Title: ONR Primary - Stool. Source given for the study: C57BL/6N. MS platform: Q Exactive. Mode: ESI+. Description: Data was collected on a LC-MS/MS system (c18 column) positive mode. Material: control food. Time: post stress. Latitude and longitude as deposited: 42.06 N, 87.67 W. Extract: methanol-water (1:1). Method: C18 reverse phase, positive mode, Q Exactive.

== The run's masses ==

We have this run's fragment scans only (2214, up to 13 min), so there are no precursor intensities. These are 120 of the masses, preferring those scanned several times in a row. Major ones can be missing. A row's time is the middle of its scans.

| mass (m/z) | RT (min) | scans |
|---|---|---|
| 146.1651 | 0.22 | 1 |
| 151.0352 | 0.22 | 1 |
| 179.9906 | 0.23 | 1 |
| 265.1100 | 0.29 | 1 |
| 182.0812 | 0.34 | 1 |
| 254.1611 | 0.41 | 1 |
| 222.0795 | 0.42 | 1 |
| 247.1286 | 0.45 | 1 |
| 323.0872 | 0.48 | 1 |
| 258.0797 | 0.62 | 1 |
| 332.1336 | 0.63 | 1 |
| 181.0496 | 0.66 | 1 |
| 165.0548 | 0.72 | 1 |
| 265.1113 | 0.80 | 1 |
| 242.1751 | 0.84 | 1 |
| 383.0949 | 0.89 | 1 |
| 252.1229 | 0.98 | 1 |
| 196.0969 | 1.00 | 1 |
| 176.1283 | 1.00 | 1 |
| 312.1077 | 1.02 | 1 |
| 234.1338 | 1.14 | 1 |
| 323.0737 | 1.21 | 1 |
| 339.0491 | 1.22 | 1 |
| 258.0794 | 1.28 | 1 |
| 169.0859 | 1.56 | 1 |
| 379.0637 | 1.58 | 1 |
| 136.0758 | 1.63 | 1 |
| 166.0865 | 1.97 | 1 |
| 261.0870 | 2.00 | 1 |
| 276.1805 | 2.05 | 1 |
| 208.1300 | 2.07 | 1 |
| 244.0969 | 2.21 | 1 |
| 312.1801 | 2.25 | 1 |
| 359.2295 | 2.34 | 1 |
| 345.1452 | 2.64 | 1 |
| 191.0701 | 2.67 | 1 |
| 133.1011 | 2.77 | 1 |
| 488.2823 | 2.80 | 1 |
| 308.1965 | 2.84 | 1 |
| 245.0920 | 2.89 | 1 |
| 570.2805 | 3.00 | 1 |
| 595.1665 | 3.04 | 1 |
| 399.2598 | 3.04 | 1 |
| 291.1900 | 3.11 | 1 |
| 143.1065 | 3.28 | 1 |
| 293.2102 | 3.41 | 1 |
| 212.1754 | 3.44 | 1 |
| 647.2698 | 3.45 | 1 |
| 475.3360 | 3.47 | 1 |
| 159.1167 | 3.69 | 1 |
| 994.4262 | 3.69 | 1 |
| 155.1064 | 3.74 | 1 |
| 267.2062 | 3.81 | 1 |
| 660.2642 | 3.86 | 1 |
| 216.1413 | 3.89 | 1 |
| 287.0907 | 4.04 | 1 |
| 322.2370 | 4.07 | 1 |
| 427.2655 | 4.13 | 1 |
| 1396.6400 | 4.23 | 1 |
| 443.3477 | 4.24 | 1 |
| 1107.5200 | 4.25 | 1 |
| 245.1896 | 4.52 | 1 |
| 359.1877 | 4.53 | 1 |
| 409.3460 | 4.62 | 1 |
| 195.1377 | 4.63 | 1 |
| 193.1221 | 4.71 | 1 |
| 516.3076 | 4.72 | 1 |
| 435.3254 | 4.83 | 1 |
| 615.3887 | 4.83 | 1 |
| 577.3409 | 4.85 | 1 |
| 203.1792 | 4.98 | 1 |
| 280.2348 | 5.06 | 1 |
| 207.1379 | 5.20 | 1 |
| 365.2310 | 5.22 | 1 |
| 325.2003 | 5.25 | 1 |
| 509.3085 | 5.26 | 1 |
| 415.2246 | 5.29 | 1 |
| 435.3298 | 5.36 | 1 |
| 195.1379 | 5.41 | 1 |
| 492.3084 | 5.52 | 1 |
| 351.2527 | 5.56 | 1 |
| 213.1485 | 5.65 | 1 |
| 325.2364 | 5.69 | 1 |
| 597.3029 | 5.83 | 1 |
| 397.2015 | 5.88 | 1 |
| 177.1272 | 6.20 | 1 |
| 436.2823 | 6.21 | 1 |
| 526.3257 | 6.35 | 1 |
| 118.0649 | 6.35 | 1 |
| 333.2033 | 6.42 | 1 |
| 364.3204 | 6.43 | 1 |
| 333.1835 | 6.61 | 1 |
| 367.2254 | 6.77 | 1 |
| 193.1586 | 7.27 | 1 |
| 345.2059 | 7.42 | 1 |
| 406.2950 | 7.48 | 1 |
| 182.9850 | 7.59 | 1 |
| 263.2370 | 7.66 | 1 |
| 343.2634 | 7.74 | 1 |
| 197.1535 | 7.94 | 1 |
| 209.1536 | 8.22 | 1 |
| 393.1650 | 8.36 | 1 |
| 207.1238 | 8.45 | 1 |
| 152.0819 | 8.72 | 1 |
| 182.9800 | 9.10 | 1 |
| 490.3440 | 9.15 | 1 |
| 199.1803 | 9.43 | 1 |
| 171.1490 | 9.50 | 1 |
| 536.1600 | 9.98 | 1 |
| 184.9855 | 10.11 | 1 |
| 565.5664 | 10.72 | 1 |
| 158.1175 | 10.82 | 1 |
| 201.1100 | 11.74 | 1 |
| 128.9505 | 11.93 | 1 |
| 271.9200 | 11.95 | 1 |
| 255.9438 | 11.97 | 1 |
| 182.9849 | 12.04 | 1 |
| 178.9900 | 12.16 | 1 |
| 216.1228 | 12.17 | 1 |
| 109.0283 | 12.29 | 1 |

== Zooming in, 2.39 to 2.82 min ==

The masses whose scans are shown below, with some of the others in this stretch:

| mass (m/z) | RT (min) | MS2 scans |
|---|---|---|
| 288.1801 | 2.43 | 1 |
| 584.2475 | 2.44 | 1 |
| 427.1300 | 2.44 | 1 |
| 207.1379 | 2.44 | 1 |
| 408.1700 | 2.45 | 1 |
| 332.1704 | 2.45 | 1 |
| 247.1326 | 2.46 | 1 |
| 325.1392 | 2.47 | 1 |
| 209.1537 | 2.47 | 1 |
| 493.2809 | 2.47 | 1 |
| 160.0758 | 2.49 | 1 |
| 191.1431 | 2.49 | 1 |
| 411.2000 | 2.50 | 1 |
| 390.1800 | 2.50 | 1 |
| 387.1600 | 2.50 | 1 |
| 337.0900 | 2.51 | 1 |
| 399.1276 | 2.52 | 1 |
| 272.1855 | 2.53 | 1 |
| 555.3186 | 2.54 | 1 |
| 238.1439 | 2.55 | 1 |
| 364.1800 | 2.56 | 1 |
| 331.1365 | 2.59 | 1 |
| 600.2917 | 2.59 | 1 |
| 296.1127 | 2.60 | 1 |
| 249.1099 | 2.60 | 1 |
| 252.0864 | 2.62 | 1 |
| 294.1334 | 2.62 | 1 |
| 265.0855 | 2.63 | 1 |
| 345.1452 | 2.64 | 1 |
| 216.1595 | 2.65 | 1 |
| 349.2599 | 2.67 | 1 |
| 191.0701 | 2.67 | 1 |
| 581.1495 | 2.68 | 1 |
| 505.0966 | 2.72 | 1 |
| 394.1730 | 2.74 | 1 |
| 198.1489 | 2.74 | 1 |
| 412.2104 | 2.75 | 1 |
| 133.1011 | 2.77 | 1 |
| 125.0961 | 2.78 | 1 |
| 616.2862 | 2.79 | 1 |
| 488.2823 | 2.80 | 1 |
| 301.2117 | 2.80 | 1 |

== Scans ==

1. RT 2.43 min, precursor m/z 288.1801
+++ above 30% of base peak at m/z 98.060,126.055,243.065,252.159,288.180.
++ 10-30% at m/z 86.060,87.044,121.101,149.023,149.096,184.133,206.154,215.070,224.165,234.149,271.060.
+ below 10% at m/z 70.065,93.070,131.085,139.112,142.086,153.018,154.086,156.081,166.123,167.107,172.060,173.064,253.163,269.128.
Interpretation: Likely formula C14H25NO5 ([M+H]+, ion C14H26NO5+).
Fragment ions:
  70.065 C4H8N+
  86.060 C4H8NO+
  87.044 C4H7O2+
  93.070 C7H9+
  98.060 C5H8NO+
  121.101 C9H13+
  126.055 C6H8NO2+
  131.085 C10H11+
  139.112 C9H15O+
  142.086 C7H12NO2+
  149.023 C8H5O3+
  149.096 C10H13O+
  153.018 C7H5O4+
  154.086 C8H12NO2+
  156.081 C11H10N+
  166.123 C10H16NO+
  167.107 C10H15O2+
  172.060 C7H10NO4+
  184.133 C10H18NO2+
  206.154 C13H20NO+
  224.165 C13H22NO2+ (CH2O2 + H2O lost)
  234.149 C14H20NO2+ (3 H2O lost)
  252.159 C14H22NO3+ (2 H2O lost)
  288.180 C14H26NO5+ precursor

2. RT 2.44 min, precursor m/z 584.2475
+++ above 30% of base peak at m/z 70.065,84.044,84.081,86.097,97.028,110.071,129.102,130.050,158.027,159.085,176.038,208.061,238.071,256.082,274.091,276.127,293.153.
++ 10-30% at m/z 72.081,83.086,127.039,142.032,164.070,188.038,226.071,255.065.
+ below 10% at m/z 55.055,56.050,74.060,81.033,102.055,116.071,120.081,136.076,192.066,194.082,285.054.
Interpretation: Candidate ion formulas, none certain: C23H42N3O12S+ 0.53. Under C23H42N3O12S+: peaks explained: 276.127 C12H22NO4S+, 274.091 C11H16NO7+, 256.082 C11H14NO6+, 238.071 C11H12NO5+, 226.071 C10H12NO5+, 208.061 C10H10NO4+, 194.082 C10H12NO3+, 192.066 C10H10NO3+, 188.038 C7H10NO3S+, 176.038 C6H10NO3S+, 164.070 C9H10NO2+, 159.085 C8H15OS+, 158.027 C6H8NO2S+, 142.032 C6H8NOS+, 136.076 C8H10NO+, 130.050 C5H8NO3+, 129.102 C6H13N2O+, 127.039 C6H7O3+, 120.081 C8H10N+, 116.071 C5H10NO2+, 110.071 C5H8N3+, 102.055 C4H8NO2+, 97.028 C5H5O2+, 86.097 C5H12N+, 84.081 C5H10N+, 84.044 C4H6NO+, 83.086 C6H11+, 81.033 C5H5O+, 74.060 C3H8NO+, 72.081 C4H10N+, 70.065 C4H8N+, 56.050 C3H6N+, 55.055 C4H7+.

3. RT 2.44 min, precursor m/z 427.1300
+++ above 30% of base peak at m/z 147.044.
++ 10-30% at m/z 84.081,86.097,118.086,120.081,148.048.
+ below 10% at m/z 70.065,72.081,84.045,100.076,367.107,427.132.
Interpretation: Fragments with one fitting formula: 120.081 C8H10N+, 118.086 C5H12NO2+, 86.097 C5H12N+, 84.081 C5H10N+, 72.081 C4H10N+, 70.065 C4H8N+.

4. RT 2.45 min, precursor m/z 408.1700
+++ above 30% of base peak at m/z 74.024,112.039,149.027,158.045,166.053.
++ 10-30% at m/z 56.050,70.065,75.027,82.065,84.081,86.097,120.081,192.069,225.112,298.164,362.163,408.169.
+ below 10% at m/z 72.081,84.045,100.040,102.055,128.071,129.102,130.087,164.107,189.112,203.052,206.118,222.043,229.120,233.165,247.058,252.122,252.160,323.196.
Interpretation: Candidate ion formulas, none certain: C18H26N5O4S+ 0.48. Fragments with one fitting formula: 164.107 C10H14NO+, 158.045 C6H8NO4+, 129.102 C6H13N2O+, 128.071 C6H10NO2+, 120.081 C8H10N+, 112.039 C5H6NO2+, 102.055 C4H8NO2+, 100.040 C4H6NO2+, 86.097 C5H12N+, 84.081 C5H10N+, 84.045 C4H6NO+, 82.065 C5H8N+, 74.024 C2H4NO2+, 72.081 C4H10N+, 70.065 C4H8N+, 56.050 C3H6N+.

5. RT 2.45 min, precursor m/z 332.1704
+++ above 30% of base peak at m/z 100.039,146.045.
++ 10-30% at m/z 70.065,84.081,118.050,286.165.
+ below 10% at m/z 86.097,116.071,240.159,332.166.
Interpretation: Likely formula C15H25NO7 ([M+H]+, ion C15H26NO7+).
Fragment ions:
  70.065 C4H8N+
  84.081 C5H10N+
  86.097 C5H12N+
  100.039 C4H6NO2+
  116.071 C5H10NO2+
  118.050 C4H8NO3+
  146.045 C5H8NO4+
  240.159 C13H22NO3+ (C2H4O4 lost)
  286.165 C14H24NO5+ (CH2O2 lost)

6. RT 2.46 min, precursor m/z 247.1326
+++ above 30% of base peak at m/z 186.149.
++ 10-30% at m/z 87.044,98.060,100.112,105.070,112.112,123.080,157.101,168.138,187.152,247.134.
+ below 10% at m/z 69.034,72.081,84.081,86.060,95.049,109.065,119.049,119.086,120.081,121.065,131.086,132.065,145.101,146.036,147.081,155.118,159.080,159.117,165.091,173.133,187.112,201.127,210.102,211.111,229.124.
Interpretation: Likely formula C15H18O3 ([M+H]+, ion C15H19O3+). Some main peaks are unassigned, so the spectrum may be mixed.

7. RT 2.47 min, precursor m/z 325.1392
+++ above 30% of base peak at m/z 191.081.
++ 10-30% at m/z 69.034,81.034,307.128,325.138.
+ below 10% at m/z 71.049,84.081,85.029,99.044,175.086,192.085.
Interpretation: [M+H]+ of C15H20N2O6, probably Quinoxalinedione + 2Methyl +, Cc1cc2[nH]c(=O)c(=O)n(CC(O)C(O)C(O)CO)c2cc1C.
Fragment ions:
  69.034 C4H5O+
  71.049 C4H7O+
  81.034 C5H5O+
  84.081 C5H10N+
  85.029 C4H5O2+
  99.044 C5H7O2+
  175.086 C10H11N2O+
  191.081 C10H11N2O2+
  307.128 C15H19N2O5+ (H2O lost)
  325.138 C15H21N2O6+ precursor
Candidates for C15H20N2O6 [M+H]+, with the chance of each:
  Quinoxalinedione + 2Methyl +, Cc1cc2[nH]c(=O)c(=O)n(CC(O)C(O)C(O)CO)c2cc1C: 0.83
  something else: 0.17

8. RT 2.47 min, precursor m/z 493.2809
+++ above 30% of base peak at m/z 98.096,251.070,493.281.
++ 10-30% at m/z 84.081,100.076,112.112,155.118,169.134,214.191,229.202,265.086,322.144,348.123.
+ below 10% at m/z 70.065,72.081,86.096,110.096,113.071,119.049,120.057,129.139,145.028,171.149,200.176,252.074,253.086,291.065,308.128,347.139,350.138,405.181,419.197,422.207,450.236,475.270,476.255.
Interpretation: [M+H]+ of C28H36N4O4; a weak lead is O=C1C2c3cc(ccc3OC2c2ccc(O)cc2)C2CC(O)=NCCCN1CCCCNCCCN2 or something close to it.
Fragment ions:
  70.065 C4H8N+
  72.081 C4H10N+
  84.081 C5H10N+
  86.096 C5H12N+
  98.096 C6H12N+
  100.076 C5H10NO+
  110.096 C7H12N+
  112.112 C7H14N+
  113.071 C5H9N2O+
  119.049 C8H7O+
  120.057 C8H8O+•
  129.139 C7H17N2+
  145.028 C9H5O2+
  155.118 C8H15N2O+
  169.134 C9H17N2O+
  171.149 C9H19N2O+
  200.176 C10H22N3O+
  214.191 C11H24N3O+
  229.202 C11H25N4O+
  251.070 C16H11O3+
  253.086 C16H13O3+
  265.086 C17H13O3+
  291.065 C18H11O4+
  308.128 C19H18NO3+
  322.144 C20H20NO3+
  347.139 C21H19N2O3+
  348.123 C21H18NO4+
  350.138 C21H20NO4+
  405.181 C24H25N2O4+ (C4H12N2 lost)
  419.197 C25H27N2O4+ (C3H10N2 lost)
  422.207 C24H28N3O4+ (C4H9N lost)
  475.270 C28H35N4O3+ (H2O lost)
  476.255 C28H34N3O4+ (NH3 lost)
  493.281 C28H37N4O4+ precursor
Candidates for C28H36N4O4 [M+H]+, with the chance of each:
  O=C1C2c3cc(ccc3OC2c2ccc(O)cc2)C2CC(O)=NCCCN1CCCCNCCCN2: 0.28
  O=C1CC2NCCCNCCCCN(CCCN1)C(=O)C=Cc1ccc(O)c(c1)Oc1ccc2cc1: 0.17
  O=C1CC2NCCCCNCCCN(CCCN1)C(=O)C1c3cc2ccc3OC1c1ccc(O)cc1: 0.05
  O=C1CC2NCCCNCCCCN(CCCN1)C(=O)C1c3c(cccc32)OC1c1ccc(O)cc1: 0.04
  something else: 0.46

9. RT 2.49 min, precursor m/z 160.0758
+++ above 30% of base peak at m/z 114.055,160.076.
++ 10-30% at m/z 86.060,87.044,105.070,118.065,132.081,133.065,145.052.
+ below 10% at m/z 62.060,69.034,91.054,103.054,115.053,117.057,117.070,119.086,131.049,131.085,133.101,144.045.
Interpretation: The ion is C10H10NO+.

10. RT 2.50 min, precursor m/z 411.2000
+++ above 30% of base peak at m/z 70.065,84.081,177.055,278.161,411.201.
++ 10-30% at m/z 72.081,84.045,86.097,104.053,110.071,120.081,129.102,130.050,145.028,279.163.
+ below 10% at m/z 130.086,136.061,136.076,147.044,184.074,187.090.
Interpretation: Fragments with one fitting formula: 130.050 C5H8NO3+, 129.102 C6H13N2O+, 120.081 C8H10N+, 110.071 C5H8N3+, 86.097 C5H12N+, 84.081 C5H10N+, 84.045 C4H6NO+, 72.081 C4H10N+, 70.065 C4H8N+.

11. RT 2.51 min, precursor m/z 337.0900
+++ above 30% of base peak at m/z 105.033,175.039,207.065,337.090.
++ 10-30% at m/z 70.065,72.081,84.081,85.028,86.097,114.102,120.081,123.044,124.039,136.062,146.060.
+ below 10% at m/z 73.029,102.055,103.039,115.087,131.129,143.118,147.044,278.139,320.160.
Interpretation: Candidate ion formulas, none certain: C10H18N4O7P+ 0.15. Fragments with one fitting formula: 136.062 C5H6N5+, 131.129 C5H15N4+, 124.039 C6H6NO2+, 123.044 C7H7O2+, 120.081 C8H10N+, 115.087 C5H11N2O+, 114.102 C5H12N3+, 103.039 C4H7O3+, 102.055 C4H8NO2+, 86.097 C5H12N+, 85.028 C4H5O2+, 84.081 C5H10N+, 73.029 C3H5O2+, 72.081 C4H10N+, 70.065 C4H8N+.

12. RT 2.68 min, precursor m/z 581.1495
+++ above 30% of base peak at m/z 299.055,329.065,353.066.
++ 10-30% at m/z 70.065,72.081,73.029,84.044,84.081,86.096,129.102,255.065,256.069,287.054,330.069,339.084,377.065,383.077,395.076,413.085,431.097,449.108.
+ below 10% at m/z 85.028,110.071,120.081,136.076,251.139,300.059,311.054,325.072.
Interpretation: Losses from the precursor: C5H8O4 to 449.108. Fragments with one fitting formula: 136.076 C8H10NO+, 129.102 C6H13N2O+, 120.081 C8H10N+, 86.096 C5H12N+, 85.028 C4H5O2+, 84.081 C5H10N+, 84.044 C4H6NO+, 73.029 C3H5O2+, 72.081 C4H10N+, 70.065 C4H8N+.

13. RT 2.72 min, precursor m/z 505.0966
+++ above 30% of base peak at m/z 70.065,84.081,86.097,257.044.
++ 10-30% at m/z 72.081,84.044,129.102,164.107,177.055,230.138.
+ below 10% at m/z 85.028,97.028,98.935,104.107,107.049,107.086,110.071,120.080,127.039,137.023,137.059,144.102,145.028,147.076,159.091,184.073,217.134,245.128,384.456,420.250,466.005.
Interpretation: Fragments with one fitting formula: 147.076 C5H11N2O3+, 144.102 C7H14NO2+, 129.102 C6H13N2O+, 127.039 C6H7O3+, 120.080 C8H10N+, 110.071 C5H8N3+, 107.049 C7H7O+, 104.107 C5H14NO+, 86.097 C5H12N+, 84.081 C5H10N+, 84.044 C4H6NO+, 72.081 C4H10N+, 70.065 C4H8N+.

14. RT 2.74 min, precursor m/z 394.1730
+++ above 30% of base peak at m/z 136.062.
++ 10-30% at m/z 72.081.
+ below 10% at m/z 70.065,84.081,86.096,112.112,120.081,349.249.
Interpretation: Fragments with one fitting formula: 136.062 C5H6N5+, 120.081 C8H10N+, 112.112 C7H14N+, 86.096 C5H12N+, 84.081 C5H10N+, 72.081 C4H10N+, 70.065 C4H8N+.

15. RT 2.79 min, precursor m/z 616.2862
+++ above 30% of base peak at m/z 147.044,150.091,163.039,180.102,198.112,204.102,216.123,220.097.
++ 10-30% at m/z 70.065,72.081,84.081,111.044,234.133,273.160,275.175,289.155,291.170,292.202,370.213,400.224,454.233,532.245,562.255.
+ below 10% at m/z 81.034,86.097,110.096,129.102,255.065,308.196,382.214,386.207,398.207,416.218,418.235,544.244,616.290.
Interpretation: Likely formula C31H41N3O10 ([M+H]+, ion C31H42N3O10+).
Fragment ions:
  70.065 C4H8N+
  72.081 C4H10N+
  81.034 C5H5O+
  84.081 C5H10N+
  86.097 C5H12N+
  110.096 C7H12N+
  111.044 C6H7O2+
  129.102 C6H13N2O+
  147.044 C9H7O2+
  150.091 C9H12NO+
  163.039 C9H7O3+
  180.102 C10H14NO2+
  198.112 C10H16NO3+
  204.102 C12H14NO2+
  216.123 C10H18NO4+
  220.097 C12H14NO3+
  234.133 C10H20NO5+
  255.065 C15H11O4+
  273.160 C16H21N2O2+
  275.175 C16H23N2O2+
  289.155 C16H21N2O3+
  291.170 C16H23N2O3+
  292.202 C16H26N3O2+
  308.196 C16H26N3O3+
  370.213 C21H28N3O3+
  386.207 C21H28N3O4+
  398.207 C22H28N3O4+
  400.224 C22H30N3O4+
  416.218 C22H30N3O5+
  454.233 C25H32N3O5+
  532.245 C30H34N3O6+
  544.244 C31H34N3O6+
  562.255 C31H36N3O7+ (3 H2O lost)
  616.290 C31H42N3O10+ precursor
Candidates for C31H41N3O10 [M+H]+, with the chance of each:
  O=C(C=Cc1ccc(O)cc1)NCCCN(CCCCNCC(=O)C(O)C(O)C(O)CO)C(=O)C=Cc1ccc(O)c(O)c1 (in silico): 0.12
  something else: 0.88

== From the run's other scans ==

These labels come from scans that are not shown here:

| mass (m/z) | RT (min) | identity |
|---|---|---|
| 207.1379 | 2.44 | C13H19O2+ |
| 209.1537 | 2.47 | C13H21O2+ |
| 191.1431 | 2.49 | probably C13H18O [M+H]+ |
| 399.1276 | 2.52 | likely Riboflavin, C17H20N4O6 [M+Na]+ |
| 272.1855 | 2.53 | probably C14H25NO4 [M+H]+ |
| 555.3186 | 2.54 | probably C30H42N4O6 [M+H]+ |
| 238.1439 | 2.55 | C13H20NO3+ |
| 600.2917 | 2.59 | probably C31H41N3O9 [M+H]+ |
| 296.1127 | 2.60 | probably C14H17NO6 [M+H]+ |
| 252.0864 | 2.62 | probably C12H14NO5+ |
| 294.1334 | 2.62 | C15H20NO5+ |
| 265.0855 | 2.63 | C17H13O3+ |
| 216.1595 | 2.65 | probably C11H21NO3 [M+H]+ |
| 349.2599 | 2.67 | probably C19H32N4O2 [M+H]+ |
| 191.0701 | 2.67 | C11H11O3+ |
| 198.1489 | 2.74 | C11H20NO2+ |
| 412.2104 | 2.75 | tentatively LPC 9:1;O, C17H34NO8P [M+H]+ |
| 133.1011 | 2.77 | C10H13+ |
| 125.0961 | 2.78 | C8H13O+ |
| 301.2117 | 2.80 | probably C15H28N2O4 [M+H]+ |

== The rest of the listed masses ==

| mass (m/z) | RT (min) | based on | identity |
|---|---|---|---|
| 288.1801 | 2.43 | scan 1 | probably C14H25NO5 [M+H]+ |
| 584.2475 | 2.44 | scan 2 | unknown |
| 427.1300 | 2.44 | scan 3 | unknown |
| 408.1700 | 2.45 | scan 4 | unknown |
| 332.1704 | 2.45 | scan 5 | probably C15H25NO7 [M+H]+ |
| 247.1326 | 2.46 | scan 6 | probably C15H18O3 [M+H]+ (the spectrum may be mixed) |
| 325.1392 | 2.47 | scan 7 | likely Quinoxalinedione + 2Methyl +, C15H20N2O6 [M+H]+ |
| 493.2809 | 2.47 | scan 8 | tentatively O=C1C2c3cc(ccc3OC2c2ccc(O)cc2)C2CC(O)=NCCCN1CCCCNCCCN2 or an isomer, C28H36N4O4 [M+H]+ |
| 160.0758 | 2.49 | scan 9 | probably C10H10NO+ |
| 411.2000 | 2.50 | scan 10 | unknown |
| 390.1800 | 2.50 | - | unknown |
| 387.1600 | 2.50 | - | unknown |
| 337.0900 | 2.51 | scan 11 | unknown |
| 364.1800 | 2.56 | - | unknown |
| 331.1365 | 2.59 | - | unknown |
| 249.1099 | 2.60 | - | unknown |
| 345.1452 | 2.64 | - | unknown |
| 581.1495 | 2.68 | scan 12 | unknown |
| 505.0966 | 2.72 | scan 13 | unknown |
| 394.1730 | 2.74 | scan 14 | unknown |
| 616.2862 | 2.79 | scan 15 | probably C31H41N3O10 [M+H]+ |
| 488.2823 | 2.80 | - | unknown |